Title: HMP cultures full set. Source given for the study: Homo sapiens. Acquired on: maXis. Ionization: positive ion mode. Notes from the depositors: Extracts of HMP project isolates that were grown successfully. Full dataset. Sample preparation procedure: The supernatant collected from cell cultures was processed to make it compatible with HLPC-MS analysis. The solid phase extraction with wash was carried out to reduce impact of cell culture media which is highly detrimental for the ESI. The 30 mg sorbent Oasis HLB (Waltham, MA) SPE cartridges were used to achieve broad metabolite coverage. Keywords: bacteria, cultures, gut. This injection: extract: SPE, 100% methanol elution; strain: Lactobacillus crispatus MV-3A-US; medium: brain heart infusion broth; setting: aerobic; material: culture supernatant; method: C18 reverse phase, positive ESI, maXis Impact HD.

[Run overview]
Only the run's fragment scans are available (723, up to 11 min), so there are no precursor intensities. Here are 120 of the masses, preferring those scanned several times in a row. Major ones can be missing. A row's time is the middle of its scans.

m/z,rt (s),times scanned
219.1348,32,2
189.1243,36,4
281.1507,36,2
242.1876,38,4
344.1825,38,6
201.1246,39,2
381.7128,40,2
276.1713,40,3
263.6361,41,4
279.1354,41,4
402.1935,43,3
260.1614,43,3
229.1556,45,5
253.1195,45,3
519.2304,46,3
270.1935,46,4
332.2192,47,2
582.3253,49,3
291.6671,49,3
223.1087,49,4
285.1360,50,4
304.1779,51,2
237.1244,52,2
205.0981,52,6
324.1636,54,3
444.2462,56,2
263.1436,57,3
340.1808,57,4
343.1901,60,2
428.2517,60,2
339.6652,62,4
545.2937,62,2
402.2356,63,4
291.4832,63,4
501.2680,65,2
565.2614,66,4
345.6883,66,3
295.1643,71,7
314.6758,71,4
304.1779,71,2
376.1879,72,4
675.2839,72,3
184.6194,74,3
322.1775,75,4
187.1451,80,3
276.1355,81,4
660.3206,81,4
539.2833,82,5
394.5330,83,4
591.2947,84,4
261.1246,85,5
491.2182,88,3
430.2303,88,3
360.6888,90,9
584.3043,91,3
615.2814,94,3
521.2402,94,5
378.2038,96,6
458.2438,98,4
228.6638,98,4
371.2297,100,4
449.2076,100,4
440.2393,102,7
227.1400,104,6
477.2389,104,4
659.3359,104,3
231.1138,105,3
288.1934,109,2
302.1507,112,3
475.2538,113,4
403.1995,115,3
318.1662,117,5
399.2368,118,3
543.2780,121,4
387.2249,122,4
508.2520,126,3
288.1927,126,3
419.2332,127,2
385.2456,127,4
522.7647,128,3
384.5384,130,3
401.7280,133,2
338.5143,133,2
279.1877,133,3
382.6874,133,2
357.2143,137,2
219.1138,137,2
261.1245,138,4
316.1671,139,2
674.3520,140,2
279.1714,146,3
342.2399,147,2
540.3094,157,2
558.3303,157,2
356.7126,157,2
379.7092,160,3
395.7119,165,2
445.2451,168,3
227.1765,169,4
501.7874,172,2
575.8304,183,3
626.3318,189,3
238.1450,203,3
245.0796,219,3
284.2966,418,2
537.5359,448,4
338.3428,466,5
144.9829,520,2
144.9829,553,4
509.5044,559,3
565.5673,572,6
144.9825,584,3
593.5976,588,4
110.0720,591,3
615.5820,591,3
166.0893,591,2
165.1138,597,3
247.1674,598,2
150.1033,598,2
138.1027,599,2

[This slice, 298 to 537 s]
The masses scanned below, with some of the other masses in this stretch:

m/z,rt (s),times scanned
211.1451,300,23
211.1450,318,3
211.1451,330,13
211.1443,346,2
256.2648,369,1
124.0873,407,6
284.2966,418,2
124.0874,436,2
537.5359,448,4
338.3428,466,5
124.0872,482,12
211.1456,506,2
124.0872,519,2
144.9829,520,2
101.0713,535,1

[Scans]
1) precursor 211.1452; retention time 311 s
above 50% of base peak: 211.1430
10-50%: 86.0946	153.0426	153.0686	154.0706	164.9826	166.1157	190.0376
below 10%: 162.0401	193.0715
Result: Composition C11H19N2O2+; not identified further. A better scan would help confirm this.

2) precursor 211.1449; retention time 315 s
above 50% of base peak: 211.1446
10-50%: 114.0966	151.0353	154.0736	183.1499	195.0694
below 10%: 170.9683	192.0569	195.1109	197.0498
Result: Tentatively Cyclo(proline-leucine), CC(C)CC1NC(=O)C2CCCN2C1=O or a related isomer (C11H18N2O2, [M+H]+).

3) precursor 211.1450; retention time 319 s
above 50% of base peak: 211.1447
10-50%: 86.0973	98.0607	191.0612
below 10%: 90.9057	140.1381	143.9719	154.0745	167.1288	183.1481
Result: Likely formula C11H18N2O2 ([M+H]+, ion C11H19N2O2+).

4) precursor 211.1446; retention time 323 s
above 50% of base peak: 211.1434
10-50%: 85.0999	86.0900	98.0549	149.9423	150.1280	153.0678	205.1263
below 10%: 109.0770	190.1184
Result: Composition C11H19N2O2+; not identified further. A better scan would help confirm this.

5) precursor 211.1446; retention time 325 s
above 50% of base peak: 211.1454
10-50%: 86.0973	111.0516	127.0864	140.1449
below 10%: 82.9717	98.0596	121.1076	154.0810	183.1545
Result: Likely formula C11H18N2O2 ([M+H]+, ion C11H19N2O2+).

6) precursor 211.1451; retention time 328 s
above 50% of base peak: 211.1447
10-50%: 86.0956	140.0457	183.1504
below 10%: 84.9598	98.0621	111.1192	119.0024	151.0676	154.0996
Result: Likely formula C11H18N2O2 ([M+H]+, ion C11H19N2O2+). Confidence 0.81. Class: Carboxylic acids and derivatives.
Peak formulas, by exact mass:
- 211.1447 C11H19N2O2+ (precursor)
- 183.1504 C10H19N2O+
- 86.0956 C5H12N+
Ranked candidates for C11H18N2O2 [M+H]+:
- Cyclo(proline-leucine), CC(C)CC1NC(=O)C2CCCN2C1=O, p=31%
- CCCCC1NC(=O)C2CCCN2C1=O, p=4%
- something else, p=65%

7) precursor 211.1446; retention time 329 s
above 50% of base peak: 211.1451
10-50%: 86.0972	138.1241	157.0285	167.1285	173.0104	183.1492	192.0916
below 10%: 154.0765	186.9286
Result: Likely formula C11H18N2O2 ([M+H]+, ion C11H19N2O2+).

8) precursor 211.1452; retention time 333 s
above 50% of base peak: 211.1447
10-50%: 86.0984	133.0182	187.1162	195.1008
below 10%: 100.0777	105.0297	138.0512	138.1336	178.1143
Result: Ion formula probably C11H19N2O2+. A better scan would help confirm this.

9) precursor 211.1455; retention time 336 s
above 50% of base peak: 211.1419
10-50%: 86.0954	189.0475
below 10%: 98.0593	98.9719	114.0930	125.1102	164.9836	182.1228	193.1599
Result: Ranked ion formulas (unconfirmed): C11H19N2O2+, score 0.10. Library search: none.

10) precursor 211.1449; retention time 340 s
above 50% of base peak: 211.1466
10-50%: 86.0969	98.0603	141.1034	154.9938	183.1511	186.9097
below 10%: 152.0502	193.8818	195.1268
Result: Mass differences fit CO to 183.1511. Fragments with one fitting formula: 141.1034 C7H13N2O+, 86.0969 C5H12N+. Possible markers: 86.0969 (leucine or isoleucine immonium). Ranked ion formulas (unconfirmed): C11H19N2O2+, score 0.23. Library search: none.

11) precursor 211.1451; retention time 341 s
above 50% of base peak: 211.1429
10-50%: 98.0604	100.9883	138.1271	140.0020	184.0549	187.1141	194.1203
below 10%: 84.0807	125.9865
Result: Likely formula C11H18N2O2 ([M+H]+, ion C11H19N2O2+).

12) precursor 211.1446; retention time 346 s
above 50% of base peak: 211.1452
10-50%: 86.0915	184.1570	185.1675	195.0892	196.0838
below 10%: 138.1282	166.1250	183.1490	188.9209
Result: Ion formula probably C11H19N2O2+.

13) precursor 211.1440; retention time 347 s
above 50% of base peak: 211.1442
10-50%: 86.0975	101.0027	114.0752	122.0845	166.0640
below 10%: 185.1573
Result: Likely formula C11H18N2O2 ([M+H]+, ion C11H19N2O2+). Confidence 0.83.
Peak formulas, by exact mass:
- 211.1442 C11H19N2O2+ (precursor)
- 122.0845 C7H10N2+•
- 86.0975 C5H12N+

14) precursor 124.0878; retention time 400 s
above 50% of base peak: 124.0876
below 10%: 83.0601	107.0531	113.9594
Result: Ion formula probably C6H10N3+. A better scan would help confirm this.

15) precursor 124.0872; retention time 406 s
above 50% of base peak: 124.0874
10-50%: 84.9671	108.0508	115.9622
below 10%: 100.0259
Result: Ion formula probably C6H10N3+.

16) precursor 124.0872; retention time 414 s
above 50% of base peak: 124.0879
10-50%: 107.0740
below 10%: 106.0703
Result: Ion formula probably C6H10N3+. A better scan would help confirm this.

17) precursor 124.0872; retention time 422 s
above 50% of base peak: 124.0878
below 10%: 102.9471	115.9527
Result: Composition C6H10N3+; not identified further. A better scan would help confirm this.

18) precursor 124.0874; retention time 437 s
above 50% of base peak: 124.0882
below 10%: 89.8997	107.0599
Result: Likely formula C6H9N3 ([M+H]+, ion C6H10N3+). A better scan would help confirm this. Confidence 0.70.
Peak formulas, by exact mass:
- 124.0882 C6H10N3+ (precursor)
- 107.0599 C6H7N2+
Ranked candidates for C6H9N3 [M+H]+:
- benzene-1,3,5-triamine, Nc1cc(N)cc(N)c1, p=18%
- benzene-1,2,4-triamine, Nc1ccc(N)c(N)c1, p=14%
- something else, p=68%

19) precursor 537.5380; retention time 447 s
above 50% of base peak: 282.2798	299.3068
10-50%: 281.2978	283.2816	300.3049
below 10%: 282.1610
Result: Tentatively N-[2-(hexadecanoylamino)ethyl]hexadecanamide, CCCCCCCCCCCCCCCC(=O)NCCNC(=O)CCCCCCCCCCCCCCC or a related isomer (C34H68N2O2, [M+H]+). Confidence 0.63. Class: Fatty Acyls. A better scan would help confirm this.
Peak formulas, by exact mass:
- 299.3068 C18H39N2O+
- 282.2798 C18H36NO+
- 281.2978 C18H37N2+

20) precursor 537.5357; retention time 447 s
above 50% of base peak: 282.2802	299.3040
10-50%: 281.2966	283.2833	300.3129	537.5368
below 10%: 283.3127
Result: Tentatively N-[2-(hexadecanoylamino)ethyl]hexadecanamide, CCCCCCCCCCCCCCCC(=O)NCCNC(=O)CCCCCCCCCCCCCCC or a related isomer (C34H68N2O2, [M+H]+). A better scan would help confirm this. Confidence 0.63.
Peak formulas, by exact mass:
- 537.5368 C34H69N2O2+ (precursor)
- 283.3127 C18H39N2+
- 282.2802 C18H36NO+
- 281.2966 C18H37N2+

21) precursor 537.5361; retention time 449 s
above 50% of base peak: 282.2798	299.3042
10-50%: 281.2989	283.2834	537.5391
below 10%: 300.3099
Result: Tentatively N-[2-(hexadecanoylamino)ethyl]hexadecanamide, CCCCCCCCCCCCCCCC(=O)NCCNC(=O)CCCCCCCCCCCCCCC or a related isomer (C34H68N2O2, [M+H]+). Confidence 0.63. Class: Fatty Acyls. A better scan would help confirm this.
Peak formulas, by exact mass:
- 537.5391 C34H69N2O2+ (precursor)
- 299.3042 C18H39N2O+
- 282.2798 C18H36NO+

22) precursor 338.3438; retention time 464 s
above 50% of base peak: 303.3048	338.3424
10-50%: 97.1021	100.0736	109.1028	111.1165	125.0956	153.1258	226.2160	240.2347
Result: Composition C22H44NO+; not identified further. A better scan would help confirm this.

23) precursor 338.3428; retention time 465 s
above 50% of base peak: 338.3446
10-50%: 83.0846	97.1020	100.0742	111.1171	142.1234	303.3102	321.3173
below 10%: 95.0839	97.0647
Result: Likely the lipid FA 22:1 amide (C22H43NO, [M+H]+). Confidence 0.77.
Peak formulas, by exact mass:
- 338.3446 C22H44NO+ (precursor)
- 321.3173 C22H41O+
- 142.1234 C8H16NO+
- 111.1171 C8H15+
- 97.1020 C7H13+
- 97.0647 C6H9O+
- 83.0846 C6H11+

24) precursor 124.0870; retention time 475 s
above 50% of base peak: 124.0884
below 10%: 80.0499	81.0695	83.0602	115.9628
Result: Composition C6H10N3+; not identified further.

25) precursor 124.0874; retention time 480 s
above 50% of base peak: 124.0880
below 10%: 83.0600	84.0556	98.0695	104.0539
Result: Composition C6H10N3+; not identified further.

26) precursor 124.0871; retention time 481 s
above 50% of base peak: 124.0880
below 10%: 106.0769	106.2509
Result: Composition C6H10N3+; not identified further. A better scan would help confirm this.

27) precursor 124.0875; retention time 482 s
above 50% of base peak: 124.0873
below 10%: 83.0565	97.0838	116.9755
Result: Ion formula probably C6H10N3+. A better scan would help confirm this.

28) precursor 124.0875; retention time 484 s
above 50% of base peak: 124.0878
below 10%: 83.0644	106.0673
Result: Ion formula probably C6H10N3+. A better scan would help confirm this.

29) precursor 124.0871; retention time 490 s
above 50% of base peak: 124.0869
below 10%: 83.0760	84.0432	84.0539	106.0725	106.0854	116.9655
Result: Composition C6H10N3+; not identified further. A better scan would help confirm this.

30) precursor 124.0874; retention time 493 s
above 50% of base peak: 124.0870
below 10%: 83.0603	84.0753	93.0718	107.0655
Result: Ion formula probably C6H10N3+.

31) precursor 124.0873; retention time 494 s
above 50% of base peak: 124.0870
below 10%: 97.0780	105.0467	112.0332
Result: Composition C6H10N3+; not identified further. A better scan would help confirm this.

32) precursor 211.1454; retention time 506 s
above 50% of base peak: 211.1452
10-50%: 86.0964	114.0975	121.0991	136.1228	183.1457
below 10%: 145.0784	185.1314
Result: Ion formula probably C11H19N2O2+. A better scan would help confirm this.

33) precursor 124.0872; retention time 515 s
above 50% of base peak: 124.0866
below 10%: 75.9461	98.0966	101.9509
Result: Ion formula probably C6H10N3+.

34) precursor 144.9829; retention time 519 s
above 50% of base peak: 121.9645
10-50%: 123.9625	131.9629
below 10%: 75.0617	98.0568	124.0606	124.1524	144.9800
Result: Composition C5H2N2NaS+; not identified further. A better scan would help confirm this. Much of the strong signal is not assigned to this ion.

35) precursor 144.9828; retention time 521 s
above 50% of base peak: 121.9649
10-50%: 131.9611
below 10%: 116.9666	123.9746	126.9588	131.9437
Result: Ion formula probably C5H2N2NaS+. A better scan would help confirm this. Much of the strong signal is not assigned to this ion.

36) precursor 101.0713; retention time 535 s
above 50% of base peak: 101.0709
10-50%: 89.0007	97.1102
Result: Ion formula probably C4H9N2O+. A better scan would help confirm this.

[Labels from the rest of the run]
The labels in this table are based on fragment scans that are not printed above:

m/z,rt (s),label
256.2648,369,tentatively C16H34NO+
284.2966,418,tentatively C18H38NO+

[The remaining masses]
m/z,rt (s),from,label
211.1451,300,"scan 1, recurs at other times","probably C11H19N2O2+ (perhaps background, or a peak's tail)"
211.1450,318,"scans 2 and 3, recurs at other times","tentatively Cyclo(proline-leucine) or an isomer, C11H18N2O2 [M+H]+ (perhaps background, or a peak's tail)"
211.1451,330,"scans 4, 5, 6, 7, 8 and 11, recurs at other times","probably C11H18N2O2 [M+H]+ (perhaps background, or a peak's tail)"
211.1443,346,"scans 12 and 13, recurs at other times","probably C11H18N2O2 [M+H]+ (perhaps background, or a peak's tail)"
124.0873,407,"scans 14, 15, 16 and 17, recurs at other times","tentatively C6H10N3+ (perhaps background, or a peak's tail)"
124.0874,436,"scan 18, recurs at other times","probably C6H9N3 [M+H]+ (perhaps background, or a peak's tail)"
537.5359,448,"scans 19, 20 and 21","tentatively N-[2-(hexadecanoylamino)ethyl]hexadecanamide or an isomer, C34H68N2O2 [M+H]+, usually a lab contaminant"
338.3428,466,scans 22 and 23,"likely FA 22:1 amide, C22H43NO [M+H]+, usually a lab contaminant"
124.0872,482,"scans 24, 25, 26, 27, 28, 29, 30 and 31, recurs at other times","probably C6H10N3+ (perhaps background, or a peak's tail)"
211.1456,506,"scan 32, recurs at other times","tentatively C11H19N2O2+ (perhaps background, or a peak's tail)"
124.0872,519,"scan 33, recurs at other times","tentatively C6H10N3+ (perhaps background, or a peak's tail)"
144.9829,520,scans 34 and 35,probably C5H2N2NaS+ (the spectrum may be mixed)
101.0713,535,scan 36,tentatively C4H9N2O+